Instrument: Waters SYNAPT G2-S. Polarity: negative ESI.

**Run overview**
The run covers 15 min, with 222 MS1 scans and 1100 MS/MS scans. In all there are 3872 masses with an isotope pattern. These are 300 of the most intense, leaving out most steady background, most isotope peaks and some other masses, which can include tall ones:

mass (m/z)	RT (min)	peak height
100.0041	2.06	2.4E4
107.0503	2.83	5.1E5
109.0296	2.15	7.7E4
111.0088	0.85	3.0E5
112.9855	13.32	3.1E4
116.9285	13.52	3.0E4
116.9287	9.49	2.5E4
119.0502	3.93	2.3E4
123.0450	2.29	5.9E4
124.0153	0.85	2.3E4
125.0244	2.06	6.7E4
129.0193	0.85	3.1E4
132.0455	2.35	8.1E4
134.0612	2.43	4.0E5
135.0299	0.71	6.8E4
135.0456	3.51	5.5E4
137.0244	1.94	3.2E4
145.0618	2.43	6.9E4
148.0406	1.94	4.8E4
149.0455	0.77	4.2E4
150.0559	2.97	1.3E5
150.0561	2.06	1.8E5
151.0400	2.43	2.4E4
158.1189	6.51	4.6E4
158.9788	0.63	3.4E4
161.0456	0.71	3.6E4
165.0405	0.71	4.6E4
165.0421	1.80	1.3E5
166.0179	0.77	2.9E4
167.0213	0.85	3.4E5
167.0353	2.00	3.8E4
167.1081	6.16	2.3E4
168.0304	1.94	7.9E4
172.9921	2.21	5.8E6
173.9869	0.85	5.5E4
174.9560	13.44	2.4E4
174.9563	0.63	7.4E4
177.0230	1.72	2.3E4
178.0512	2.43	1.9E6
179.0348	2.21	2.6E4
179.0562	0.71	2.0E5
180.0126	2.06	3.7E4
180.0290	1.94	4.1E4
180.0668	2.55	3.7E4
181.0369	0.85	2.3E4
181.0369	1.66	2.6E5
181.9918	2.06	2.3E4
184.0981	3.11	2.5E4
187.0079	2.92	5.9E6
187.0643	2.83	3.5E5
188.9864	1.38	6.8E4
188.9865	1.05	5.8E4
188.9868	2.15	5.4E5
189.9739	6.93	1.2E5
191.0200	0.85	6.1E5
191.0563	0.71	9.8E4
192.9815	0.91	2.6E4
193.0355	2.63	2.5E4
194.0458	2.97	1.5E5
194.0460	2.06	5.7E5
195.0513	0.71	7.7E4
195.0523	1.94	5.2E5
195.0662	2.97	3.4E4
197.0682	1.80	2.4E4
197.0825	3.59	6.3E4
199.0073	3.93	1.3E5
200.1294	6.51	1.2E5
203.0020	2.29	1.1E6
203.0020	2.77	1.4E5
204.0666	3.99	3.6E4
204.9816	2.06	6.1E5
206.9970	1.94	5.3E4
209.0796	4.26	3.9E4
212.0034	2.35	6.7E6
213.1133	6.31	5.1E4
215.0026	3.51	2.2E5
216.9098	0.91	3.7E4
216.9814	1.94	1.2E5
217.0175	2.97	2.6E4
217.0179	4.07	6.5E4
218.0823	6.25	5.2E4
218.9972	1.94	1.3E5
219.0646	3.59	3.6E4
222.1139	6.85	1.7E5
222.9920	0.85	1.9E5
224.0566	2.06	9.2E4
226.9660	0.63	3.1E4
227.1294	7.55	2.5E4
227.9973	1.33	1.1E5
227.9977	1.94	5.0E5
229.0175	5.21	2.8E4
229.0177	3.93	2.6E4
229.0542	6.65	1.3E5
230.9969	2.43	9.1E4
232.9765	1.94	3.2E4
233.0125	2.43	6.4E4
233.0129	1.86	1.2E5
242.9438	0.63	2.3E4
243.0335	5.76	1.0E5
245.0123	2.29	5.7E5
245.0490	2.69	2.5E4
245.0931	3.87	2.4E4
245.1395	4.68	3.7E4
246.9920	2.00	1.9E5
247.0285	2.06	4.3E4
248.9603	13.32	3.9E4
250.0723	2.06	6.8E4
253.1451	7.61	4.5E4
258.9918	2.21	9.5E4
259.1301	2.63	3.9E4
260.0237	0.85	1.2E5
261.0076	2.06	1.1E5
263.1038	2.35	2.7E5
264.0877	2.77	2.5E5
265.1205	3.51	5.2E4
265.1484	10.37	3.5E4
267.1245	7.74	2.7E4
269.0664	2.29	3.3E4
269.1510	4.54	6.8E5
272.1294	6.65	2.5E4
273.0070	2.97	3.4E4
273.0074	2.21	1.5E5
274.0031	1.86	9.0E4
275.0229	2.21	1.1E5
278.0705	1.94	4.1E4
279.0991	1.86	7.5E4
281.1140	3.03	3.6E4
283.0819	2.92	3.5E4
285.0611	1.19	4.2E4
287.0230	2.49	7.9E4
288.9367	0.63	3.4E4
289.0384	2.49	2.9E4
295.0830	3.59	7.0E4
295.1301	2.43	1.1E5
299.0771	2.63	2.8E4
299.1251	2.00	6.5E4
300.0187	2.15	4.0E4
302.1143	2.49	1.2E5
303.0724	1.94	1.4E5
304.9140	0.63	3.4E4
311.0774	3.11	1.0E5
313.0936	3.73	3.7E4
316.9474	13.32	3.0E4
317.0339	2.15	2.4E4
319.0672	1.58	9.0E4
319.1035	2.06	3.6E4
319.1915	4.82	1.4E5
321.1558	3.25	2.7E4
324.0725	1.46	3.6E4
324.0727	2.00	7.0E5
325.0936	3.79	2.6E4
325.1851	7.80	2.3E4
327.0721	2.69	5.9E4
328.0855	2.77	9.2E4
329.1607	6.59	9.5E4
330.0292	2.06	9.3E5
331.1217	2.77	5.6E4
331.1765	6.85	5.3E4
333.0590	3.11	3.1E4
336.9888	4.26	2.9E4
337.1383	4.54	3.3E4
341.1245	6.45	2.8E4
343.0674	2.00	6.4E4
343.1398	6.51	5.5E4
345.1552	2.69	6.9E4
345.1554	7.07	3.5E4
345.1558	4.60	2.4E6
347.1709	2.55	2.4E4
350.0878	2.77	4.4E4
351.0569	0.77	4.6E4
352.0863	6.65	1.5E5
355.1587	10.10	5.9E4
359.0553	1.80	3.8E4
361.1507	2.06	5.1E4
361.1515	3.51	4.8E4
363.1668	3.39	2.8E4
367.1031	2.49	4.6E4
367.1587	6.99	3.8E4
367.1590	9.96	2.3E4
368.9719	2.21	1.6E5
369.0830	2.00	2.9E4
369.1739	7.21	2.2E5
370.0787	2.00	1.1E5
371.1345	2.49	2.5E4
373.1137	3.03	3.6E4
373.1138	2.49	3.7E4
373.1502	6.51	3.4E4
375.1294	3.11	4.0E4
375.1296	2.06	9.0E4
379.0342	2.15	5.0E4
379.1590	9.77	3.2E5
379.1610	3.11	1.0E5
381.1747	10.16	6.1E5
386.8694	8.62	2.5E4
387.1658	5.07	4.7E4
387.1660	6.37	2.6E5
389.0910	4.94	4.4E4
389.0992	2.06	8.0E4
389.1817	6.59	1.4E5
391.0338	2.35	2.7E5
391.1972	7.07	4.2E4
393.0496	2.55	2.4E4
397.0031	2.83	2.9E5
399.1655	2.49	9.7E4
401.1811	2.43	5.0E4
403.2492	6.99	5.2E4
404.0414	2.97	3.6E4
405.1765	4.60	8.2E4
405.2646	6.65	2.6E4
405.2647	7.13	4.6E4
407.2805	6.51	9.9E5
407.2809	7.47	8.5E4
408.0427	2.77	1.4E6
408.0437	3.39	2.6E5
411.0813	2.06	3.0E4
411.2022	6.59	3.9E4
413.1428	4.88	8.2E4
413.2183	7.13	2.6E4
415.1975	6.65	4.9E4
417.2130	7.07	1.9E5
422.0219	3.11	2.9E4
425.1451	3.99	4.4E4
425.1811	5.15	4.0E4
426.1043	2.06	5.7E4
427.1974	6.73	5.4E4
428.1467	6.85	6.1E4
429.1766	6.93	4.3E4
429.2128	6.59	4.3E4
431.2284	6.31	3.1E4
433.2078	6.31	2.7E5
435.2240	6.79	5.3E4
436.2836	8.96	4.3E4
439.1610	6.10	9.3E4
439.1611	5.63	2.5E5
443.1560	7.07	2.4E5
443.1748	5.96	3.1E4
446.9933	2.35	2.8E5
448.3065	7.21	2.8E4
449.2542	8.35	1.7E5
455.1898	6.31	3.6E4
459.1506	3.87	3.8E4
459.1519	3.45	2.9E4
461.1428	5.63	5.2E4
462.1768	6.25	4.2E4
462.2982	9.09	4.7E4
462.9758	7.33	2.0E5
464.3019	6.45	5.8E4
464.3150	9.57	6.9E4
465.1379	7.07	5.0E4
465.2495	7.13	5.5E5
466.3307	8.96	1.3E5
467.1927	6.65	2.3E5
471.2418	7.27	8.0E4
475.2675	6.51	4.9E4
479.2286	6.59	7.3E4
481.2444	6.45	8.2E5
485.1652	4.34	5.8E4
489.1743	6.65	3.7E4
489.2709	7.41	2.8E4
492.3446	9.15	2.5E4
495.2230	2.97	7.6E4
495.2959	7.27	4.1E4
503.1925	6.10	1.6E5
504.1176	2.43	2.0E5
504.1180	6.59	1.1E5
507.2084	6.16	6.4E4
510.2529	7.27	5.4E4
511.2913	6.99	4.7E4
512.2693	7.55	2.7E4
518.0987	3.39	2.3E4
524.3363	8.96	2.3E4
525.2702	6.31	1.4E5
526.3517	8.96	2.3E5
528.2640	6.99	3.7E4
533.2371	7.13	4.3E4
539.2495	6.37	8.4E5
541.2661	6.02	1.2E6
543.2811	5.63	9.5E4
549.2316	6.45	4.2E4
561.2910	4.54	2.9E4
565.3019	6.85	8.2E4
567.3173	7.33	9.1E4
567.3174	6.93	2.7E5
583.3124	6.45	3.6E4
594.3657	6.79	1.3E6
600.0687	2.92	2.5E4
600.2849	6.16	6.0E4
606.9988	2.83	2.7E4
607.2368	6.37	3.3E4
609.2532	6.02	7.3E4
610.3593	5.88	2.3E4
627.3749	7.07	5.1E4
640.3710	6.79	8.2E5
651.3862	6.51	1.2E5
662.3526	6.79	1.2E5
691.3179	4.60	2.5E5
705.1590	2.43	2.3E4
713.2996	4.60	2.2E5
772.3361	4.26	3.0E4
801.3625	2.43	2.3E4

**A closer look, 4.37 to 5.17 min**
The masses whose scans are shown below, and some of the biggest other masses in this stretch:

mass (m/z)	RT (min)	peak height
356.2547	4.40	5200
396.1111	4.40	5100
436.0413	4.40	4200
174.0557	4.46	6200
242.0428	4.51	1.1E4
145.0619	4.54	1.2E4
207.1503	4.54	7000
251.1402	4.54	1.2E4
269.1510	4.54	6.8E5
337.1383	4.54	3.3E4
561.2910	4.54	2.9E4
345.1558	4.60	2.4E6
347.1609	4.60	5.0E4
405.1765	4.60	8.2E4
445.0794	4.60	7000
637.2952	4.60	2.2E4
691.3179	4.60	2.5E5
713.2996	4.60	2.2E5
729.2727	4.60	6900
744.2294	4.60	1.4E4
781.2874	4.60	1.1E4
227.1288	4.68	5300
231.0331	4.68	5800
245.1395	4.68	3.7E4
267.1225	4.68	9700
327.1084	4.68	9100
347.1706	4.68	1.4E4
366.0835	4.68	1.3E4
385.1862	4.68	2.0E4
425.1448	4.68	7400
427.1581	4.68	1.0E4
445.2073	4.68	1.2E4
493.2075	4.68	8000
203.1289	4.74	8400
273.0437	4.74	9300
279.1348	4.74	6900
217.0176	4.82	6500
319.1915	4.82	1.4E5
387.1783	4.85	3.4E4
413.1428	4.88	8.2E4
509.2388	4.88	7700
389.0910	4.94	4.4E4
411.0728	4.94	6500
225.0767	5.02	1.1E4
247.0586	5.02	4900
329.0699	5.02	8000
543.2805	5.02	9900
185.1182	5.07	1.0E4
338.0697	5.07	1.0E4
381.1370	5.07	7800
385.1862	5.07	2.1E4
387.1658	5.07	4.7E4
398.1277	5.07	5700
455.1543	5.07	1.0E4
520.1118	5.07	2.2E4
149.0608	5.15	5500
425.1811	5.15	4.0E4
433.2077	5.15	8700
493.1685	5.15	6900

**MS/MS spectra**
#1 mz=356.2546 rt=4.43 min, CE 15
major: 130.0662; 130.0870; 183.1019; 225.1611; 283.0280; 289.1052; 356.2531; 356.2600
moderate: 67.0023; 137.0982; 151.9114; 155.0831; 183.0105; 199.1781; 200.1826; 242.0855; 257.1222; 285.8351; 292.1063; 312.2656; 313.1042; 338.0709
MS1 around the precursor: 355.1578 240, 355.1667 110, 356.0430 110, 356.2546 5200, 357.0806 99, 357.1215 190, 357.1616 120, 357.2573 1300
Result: Tentative composition C18H34N3O4-. This spectrum alone may not be enough to confirm it.

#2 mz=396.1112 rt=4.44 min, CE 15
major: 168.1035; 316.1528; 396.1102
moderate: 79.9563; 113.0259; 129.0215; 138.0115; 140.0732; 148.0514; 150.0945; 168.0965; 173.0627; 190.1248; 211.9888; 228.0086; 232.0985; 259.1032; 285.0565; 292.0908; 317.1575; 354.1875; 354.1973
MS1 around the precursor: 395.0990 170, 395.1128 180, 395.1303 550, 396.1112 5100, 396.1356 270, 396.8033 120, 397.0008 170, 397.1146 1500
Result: Neutral losses: SO3 to 316.1528. No confident formula. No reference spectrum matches.

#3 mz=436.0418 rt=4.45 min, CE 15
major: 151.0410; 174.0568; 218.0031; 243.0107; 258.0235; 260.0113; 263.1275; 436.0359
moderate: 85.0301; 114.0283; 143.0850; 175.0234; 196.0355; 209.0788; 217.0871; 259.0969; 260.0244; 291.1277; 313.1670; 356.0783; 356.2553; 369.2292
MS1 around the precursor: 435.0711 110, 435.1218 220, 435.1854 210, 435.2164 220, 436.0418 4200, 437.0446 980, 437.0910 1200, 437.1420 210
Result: Neutral losses: HPO3 to 356.0783, C6H8O6 to 260.0113. No confident formula. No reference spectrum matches.

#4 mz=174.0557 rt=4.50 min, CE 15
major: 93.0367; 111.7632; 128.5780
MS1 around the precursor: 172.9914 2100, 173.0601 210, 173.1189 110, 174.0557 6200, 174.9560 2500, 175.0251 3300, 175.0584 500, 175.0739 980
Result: The ion is C10H8NO2-. This scan alone may not settle the call. Some main peaks are unassigned, so the spectrum may be mixed.

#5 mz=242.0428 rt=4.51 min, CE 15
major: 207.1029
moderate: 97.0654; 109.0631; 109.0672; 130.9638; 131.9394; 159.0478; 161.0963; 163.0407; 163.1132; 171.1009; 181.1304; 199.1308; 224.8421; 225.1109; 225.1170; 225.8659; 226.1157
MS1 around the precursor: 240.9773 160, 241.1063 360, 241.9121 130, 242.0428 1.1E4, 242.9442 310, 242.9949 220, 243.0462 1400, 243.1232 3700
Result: Tentative composition C11H9NNaO4-. This ion alone may not settle the call. Some main peaks are unassigned, so the spectrum may be mixed.

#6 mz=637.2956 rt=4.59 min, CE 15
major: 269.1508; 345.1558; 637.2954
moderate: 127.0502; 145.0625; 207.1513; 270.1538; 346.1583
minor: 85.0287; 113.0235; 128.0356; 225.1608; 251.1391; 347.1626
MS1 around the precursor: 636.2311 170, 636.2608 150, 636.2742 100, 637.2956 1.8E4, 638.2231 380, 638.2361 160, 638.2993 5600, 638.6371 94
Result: Likely formula C29H48N2O12 ([M+Na-2H]-, ion C29H46N2NaO12-). This ion alone may not settle the call.
Annotated peaks:
  207.1513 C12H19N2O-
  637.2954 precursor

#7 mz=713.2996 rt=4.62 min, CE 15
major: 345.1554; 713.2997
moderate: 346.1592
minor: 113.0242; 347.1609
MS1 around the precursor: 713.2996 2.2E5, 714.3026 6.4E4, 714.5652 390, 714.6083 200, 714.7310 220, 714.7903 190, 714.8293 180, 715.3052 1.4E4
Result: Tentative formulas, best first: C29H49N2O18- 0.43. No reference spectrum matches.

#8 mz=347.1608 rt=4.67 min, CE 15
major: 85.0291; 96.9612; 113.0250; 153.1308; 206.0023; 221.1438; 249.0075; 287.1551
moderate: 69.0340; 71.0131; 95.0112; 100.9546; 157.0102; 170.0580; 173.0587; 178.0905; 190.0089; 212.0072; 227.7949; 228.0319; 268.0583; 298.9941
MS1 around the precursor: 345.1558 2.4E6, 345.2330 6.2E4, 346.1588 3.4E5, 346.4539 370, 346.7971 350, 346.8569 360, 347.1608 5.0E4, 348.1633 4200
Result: No confident formula. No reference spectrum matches.

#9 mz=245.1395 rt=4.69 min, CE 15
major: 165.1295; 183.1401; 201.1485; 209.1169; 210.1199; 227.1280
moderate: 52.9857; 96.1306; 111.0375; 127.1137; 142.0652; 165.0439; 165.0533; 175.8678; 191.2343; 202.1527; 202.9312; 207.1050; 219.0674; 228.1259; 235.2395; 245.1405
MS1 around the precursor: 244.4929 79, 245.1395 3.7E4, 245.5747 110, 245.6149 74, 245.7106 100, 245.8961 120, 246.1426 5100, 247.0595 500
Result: Likely formula C12H22O5 ([M-H]-, ion C12H21O5-). This scan alone may not settle the call.
Ranked candidates for C12H22O5 [M-H]-:
  6-hydroxydodecanedioic acid, O=C(O)CCCCCC(O)CCCCC(=O)O: 0.18
  2-hydroxydodecanedioic acid, O=C(O)CCCCCCCCCC(O)C(=O)O: 0.06
  3-hydroxydodecanedioic acid, O=C(O)CCCCCCCCC(O)CC(=O)O: 0.06
  not listed: 0.70
Annotated peaks:
  127.1137 C8H15O-
  165.1295 C11H17O-
  183.1401 C11H19O2-
  201.1485 C11H21O3-
  209.1169 C12H17O3-
  227.1280 C12H19O4-
  245.1405 precursor

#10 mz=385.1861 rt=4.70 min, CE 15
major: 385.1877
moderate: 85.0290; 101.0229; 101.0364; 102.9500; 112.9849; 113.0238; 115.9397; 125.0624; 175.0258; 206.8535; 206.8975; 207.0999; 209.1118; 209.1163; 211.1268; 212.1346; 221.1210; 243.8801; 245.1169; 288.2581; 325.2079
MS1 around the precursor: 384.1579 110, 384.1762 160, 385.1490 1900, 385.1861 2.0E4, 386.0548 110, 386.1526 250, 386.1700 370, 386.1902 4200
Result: No confident formula. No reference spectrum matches.

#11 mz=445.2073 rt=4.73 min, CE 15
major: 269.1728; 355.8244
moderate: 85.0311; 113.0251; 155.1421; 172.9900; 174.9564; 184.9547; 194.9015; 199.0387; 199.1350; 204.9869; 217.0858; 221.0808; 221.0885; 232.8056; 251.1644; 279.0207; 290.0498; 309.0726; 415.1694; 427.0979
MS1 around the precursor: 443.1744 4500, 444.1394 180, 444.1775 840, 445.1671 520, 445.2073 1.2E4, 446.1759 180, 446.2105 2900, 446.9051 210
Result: Tentative composition C21H33O10-. Some main peaks are unassigned, so the spectrum may be mixed.

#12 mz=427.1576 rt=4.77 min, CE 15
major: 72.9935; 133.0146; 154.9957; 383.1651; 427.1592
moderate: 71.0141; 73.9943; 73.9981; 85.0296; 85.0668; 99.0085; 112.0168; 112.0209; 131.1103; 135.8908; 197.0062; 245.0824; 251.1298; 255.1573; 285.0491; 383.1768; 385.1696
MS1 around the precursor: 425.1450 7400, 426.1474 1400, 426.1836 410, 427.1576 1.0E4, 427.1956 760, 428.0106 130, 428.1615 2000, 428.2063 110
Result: Tentative composition C18H28NaO10-. This ion alone may not settle the call.
Annotated peaks:
  71.0141 C3H3O2-
  72.9935 C2HO3-
  85.0296 C4H5O2-
  85.0668 C5H9O-
  99.0085 C4H3O3-
  133.0146 C4H5O5-
  154.9957 C4H4NaO5-
  197.0062 C6H6NaO6-
  251.1298 C14H19O4-
  255.1573 C12H24NaO4-
  427.1592 precursor

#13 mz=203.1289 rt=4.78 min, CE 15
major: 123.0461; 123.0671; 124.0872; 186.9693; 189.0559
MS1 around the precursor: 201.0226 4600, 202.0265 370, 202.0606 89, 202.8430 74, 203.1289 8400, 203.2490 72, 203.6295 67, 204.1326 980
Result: The ion is C10H19O4-. Some main peaks are unassigned, so the spectrum may be mixed.

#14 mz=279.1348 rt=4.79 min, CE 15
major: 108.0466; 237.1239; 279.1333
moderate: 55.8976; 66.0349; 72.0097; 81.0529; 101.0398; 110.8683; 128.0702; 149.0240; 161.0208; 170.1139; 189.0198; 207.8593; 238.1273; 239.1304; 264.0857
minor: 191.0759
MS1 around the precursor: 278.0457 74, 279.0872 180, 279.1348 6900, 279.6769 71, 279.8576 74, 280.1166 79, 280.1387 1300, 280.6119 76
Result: Neutral losses: C2H2O to 237.1239. Tentative formulas, best first: C14H19N2O4- 0.68. Top candidate: [M-H]- of C14H20N2O4. Assuming C14H19N2O4-: fragment formulas: 237.1239 C12H17N2O3-, 149.0240 C8H5O3-, 108.0466 C6H6NO-, 101.0398 C8H5-, 72.0097 C2H2NO2-, 66.0349 C4H4N-. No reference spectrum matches.

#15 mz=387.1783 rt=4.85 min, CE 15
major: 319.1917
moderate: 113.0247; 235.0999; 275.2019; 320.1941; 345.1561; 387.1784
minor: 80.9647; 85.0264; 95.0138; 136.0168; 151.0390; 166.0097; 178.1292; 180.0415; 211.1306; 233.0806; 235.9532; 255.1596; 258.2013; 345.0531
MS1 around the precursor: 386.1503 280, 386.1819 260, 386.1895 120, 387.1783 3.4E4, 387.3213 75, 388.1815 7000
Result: Likely formula C19H28O4 ([M-H+HCOONa]-, ion C20H28NaO6-). This ion alone may not settle the call.
Annotated peaks:
  95.0138 C5H3O2-
  113.0247 C5H5O3-
  211.1306 C10H20NaO3-
  387.1784 precursor

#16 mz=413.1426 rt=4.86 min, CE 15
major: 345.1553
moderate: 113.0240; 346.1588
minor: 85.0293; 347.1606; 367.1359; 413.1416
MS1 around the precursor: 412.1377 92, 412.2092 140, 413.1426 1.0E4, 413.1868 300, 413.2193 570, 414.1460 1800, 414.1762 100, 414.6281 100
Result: Likely formula C16H26O8 ([M-H+HCOONa]-, ion C17H26NaO10-). This ion alone may not settle the call.
Annotated peaks:
  113.0240 C5H5O3-
  413.1416 precursor

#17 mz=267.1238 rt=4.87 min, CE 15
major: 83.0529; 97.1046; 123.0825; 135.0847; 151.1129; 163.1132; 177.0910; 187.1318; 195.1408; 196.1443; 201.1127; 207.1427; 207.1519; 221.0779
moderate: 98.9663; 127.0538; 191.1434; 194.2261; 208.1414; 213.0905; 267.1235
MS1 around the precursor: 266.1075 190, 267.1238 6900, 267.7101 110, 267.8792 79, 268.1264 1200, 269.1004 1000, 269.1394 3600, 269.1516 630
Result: Comes out with scan 9, and together they fit one molecule, C12H22O5, as [M-H]- there and [M+Na-2H]- here. From this scan alone: Tentative composition C14H19O5-. Some main peaks are unassigned, so the spectrum may be mixed.

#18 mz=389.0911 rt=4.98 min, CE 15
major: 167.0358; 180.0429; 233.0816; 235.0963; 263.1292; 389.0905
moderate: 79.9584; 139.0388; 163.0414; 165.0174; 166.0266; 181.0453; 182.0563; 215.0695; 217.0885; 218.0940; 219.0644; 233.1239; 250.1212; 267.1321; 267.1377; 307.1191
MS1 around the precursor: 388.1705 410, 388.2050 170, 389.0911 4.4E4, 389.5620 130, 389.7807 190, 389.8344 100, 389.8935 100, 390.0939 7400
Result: Tentative composition C16H21O9S-.
Annotated peaks:
  139.0388 C7H7O3-
  163.0414 C9H7O3-
  167.0358 C8H7O4-
  217.0885 C13H13O3-
  233.0816 C13H13O4-
  235.0963 C13H15O4-
  263.1292 C15H19O4-
  307.1191 C16H19O6-
  389.0905 precursor

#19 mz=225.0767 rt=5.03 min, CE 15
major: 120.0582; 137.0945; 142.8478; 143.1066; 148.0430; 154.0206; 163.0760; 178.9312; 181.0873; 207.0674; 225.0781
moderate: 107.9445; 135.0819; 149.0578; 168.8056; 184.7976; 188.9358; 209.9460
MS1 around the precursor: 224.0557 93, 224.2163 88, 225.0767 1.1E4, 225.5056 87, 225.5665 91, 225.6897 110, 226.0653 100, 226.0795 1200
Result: Tentative composition C11H13O5-. Some main peaks are unassigned, so the spectrum may be mixed.

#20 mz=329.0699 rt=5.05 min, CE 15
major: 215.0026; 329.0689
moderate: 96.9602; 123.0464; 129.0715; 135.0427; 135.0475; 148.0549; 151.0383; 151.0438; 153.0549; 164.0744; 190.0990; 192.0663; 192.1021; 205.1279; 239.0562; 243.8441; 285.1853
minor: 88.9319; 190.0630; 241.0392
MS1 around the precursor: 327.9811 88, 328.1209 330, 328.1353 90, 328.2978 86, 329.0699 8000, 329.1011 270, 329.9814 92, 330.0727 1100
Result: Likely formula C14H18O7S ([M-H]-, ion C14H17O7S-). This scan alone may not settle the call.
Ranked candidates for C14H18O7S [M-H]-:
  delta-CEHC sulfate, Cc1cc(OS(=O)(=O)O)cc2c1OC(C)(CCC(=O)O)CC2: 0.34
  not listed: 0.66
Annotated peaks:
  96.9602 HO4S-
  123.0464 C7H7O2-
  129.0715 C10H9-
  135.0475 C5H11O2S-
  151.0438 C5H11O3S-
  153.0549 C8H9O3-
  215.0026 C8H7O5S-
  239.0562 C11H11O6-
  241.0392 C7H13O7S-
  329.0689 precursor

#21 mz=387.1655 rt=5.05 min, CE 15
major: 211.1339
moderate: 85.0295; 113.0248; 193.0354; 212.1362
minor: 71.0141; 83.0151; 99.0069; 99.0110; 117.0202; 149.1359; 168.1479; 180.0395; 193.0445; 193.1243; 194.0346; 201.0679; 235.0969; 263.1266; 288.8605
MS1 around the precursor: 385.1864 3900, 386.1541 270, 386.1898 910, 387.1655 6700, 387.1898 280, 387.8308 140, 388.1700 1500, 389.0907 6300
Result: Likely formula C18H28O9 ([M-H]-, ion C18H27O9-).
Annotated peaks:
  85.0295 C4H5O2-
  113.0248 C5H5O3-
  193.0354 C6H9O7-
  193.1243 C12H17O2-
  211.1339 C12H19O3-

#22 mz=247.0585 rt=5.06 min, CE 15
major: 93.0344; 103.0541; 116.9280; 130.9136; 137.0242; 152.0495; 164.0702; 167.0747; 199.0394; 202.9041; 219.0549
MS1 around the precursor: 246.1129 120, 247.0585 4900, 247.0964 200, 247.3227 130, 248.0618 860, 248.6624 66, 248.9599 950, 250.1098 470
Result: Tentative composition C11H12NaO5-. This ion alone may not settle the call.

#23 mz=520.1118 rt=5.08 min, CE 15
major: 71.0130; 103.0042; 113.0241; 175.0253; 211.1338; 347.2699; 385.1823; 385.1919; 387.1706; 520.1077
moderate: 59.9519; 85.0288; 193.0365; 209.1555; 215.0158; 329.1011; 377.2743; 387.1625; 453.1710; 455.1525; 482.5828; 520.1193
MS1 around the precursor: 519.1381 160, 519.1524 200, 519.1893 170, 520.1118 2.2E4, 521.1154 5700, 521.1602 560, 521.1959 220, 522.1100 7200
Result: No confident formula. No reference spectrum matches.

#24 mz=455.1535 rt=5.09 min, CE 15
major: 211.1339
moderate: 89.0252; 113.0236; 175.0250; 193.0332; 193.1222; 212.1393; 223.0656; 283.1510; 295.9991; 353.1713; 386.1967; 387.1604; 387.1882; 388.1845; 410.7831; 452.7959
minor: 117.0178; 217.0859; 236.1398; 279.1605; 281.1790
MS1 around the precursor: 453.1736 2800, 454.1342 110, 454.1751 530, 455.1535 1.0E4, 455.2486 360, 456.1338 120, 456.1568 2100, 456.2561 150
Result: Elutes with scan 21, and the two masses fit one molecule, C18H28O9, as [M-H]- there and [M-H+HCOONa]- here. The ion is then C19H28NaO11-.
Annotated peaks:
  89.0252 C3H5O3-
  113.0236 C5H5O3-
  117.0178 C2H6NaO4-
  175.0250 C6H7O6-
  193.0332 C4H10NaO7-
  211.1339 C12H19O3-
  283.1510 C13H24NaO5-

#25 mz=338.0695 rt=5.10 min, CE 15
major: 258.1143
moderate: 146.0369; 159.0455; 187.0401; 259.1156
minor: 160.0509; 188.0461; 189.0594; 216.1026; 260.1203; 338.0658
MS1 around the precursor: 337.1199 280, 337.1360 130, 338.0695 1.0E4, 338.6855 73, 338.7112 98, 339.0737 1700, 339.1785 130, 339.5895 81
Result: Neutral losses: SO3 to 258.1143. Tentative formulas, best first: C15H16NO6S- 0.71. Top candidate: [M-H]- of C15H17NO6S. Assuming C15H16NO6S-: peaks explained: 258.1143 C15H16NO3-, 187.0401 C11H7O3-, 159.0455 C10H7O2-. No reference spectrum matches.

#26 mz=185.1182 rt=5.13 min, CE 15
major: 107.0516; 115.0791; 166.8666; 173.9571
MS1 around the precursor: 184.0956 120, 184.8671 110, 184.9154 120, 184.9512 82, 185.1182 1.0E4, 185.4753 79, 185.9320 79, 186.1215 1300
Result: Likely formula C10H18O3 ([M-H]-, ion C10H17O3-). Some main peaks are unassigned, so the spectrum may be mixed.

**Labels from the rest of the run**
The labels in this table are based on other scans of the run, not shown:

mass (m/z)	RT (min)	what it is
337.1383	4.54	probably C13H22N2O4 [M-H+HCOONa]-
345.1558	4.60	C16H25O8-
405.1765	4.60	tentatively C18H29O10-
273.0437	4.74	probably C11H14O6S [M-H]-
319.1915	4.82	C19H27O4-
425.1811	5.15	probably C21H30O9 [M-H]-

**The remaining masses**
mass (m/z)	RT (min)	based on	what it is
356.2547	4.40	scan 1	tentatively C18H34N3O4-
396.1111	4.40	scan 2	unassigned
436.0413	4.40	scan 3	unassigned
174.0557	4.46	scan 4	probably C10H8NO2- (the spectrum may be mixed)
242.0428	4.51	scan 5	tentatively C11H9NNaO4- (the spectrum may be mixed)
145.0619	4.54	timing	probably an in-source fragment of the molecule that gives 637.2952 (C29H48N2O12)
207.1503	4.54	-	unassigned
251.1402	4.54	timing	probably [M-H-H2O]- of the molecule that gives 337.1383 (C13H22N2O4)
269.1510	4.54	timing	probably [M-H]- of the molecule that gives 337.1383 (C13H22N2O4)
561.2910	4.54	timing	probably [2M+Na-2H]- of the molecule that gives 337.1383 (C13H22N2O4)
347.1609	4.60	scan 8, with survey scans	probably an isotope peak of 345.1558
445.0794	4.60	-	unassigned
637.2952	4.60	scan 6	probably C29H48N2O12 [M+Na-2H]-
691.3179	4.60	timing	probably [2M-H]- of the molecule that gives 345.1558 (C16H26O8)
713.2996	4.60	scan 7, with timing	probably [2M+Na-2H]- of the molecule that gives 345.1558 (C16H26O8)
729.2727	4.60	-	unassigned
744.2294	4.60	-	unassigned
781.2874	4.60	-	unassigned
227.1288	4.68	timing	probably [M-H-H2O]- of the molecule that gives 245.1395 (C12H22O5)
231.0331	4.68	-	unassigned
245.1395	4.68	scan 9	probably C12H22O5 [M-H]-
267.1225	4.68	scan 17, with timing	tentatively C14H19O5- (the spectrum may be mixed), though it may just be [M+Na-2H]- of the molecule that gives 245.1395 (C12H22O5)
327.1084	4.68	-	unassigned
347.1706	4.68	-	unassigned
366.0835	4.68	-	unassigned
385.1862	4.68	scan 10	unassigned
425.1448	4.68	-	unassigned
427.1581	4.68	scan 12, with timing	probably [M-H+CH3COONa]- of the molecule that gives 405.1765 (tentatively C16H26O8)
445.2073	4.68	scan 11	tentatively C21H33O10- (the spectrum may be mixed)
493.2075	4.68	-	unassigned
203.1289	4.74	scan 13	probably C10H19O4- (the spectrum may be mixed)
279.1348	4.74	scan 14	unassigned
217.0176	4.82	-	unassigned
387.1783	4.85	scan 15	probably C19H28O4 [M-H+HCOONa]-
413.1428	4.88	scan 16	probably C16H26O8 [M-H+HCOONa]-
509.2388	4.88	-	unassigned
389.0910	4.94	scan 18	tentatively C16H21O9S-
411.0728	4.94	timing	probably [M-H+CH3COONa]- of the molecule that gives 329.0699 (C14H18O7S)
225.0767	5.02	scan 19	tentatively C11H13O5- (the spectrum may be mixed)
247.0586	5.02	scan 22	tentatively C11H12NaO5-
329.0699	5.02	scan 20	probably C14H18O7S [M-H]-
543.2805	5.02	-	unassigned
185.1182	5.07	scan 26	probably C10H18O3 [M-H]- (the spectrum may be mixed)
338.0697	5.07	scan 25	unassigned
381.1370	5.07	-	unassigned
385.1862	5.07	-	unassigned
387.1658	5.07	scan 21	probably C18H28O9 [M-H]-
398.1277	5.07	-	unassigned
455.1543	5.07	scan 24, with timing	probably [M-H+HCOONa]- of the molecule that gives 387.1658 (C18H28O9)
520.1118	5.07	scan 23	unassigned
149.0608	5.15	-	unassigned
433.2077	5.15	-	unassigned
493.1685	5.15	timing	probably [M-H+HCOONa]- of the molecule that gives 425.1811 (C21H30O9)

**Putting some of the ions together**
- At 4.54 min, 4 masses probably come from one molecule, C13H22N2O4: 337.1383 [M-H+HCOONa]-, 269.1510 [M-H]-, 251.1402 [M-H-H2O]- and 561.2910 [2M+Na-2H]-.
- At 4.60 min, 2 masses probably come from one molecule, C29H48N2O12: 637.2952 [M+Na-2H]- and 145.0619 fragment.
- At 4.60 min, 3 masses probably come from one molecule, C16H26O8: 345.1558 [M-H]-, 691.3179 [2M-H]- and 713.2996 [2M+Na-2H]-.
- At 4.60 min, 2 masses probably come from one molecule, C16H26O8: 405.1765 [M+CH3COO]- and 427.1581 [M-H+CH3COONa]-.
- At 4.68 min, 2 masses probably come from one molecule, C12H22O5: 245.1395 [M-H]- and 227.1288 [M-H-H2O]-.
- At 5.02 min, 2 masses probably come from one molecule, C14H18O7S: 329.0699 [M-H]- and 411.0728 [M-H+CH3COONa]-.
- At 5.07 min, 2 masses probably come from one molecule, C18H28O9: 387.1658 [M-H]- and 455.1543 [M-H+HCOONa]-.
- At 5.15 min, 2 masses probably come from one molecule, C21H30O9: 425.1811 [M-H]- and 493.1685 [M-H+HCOONa]-.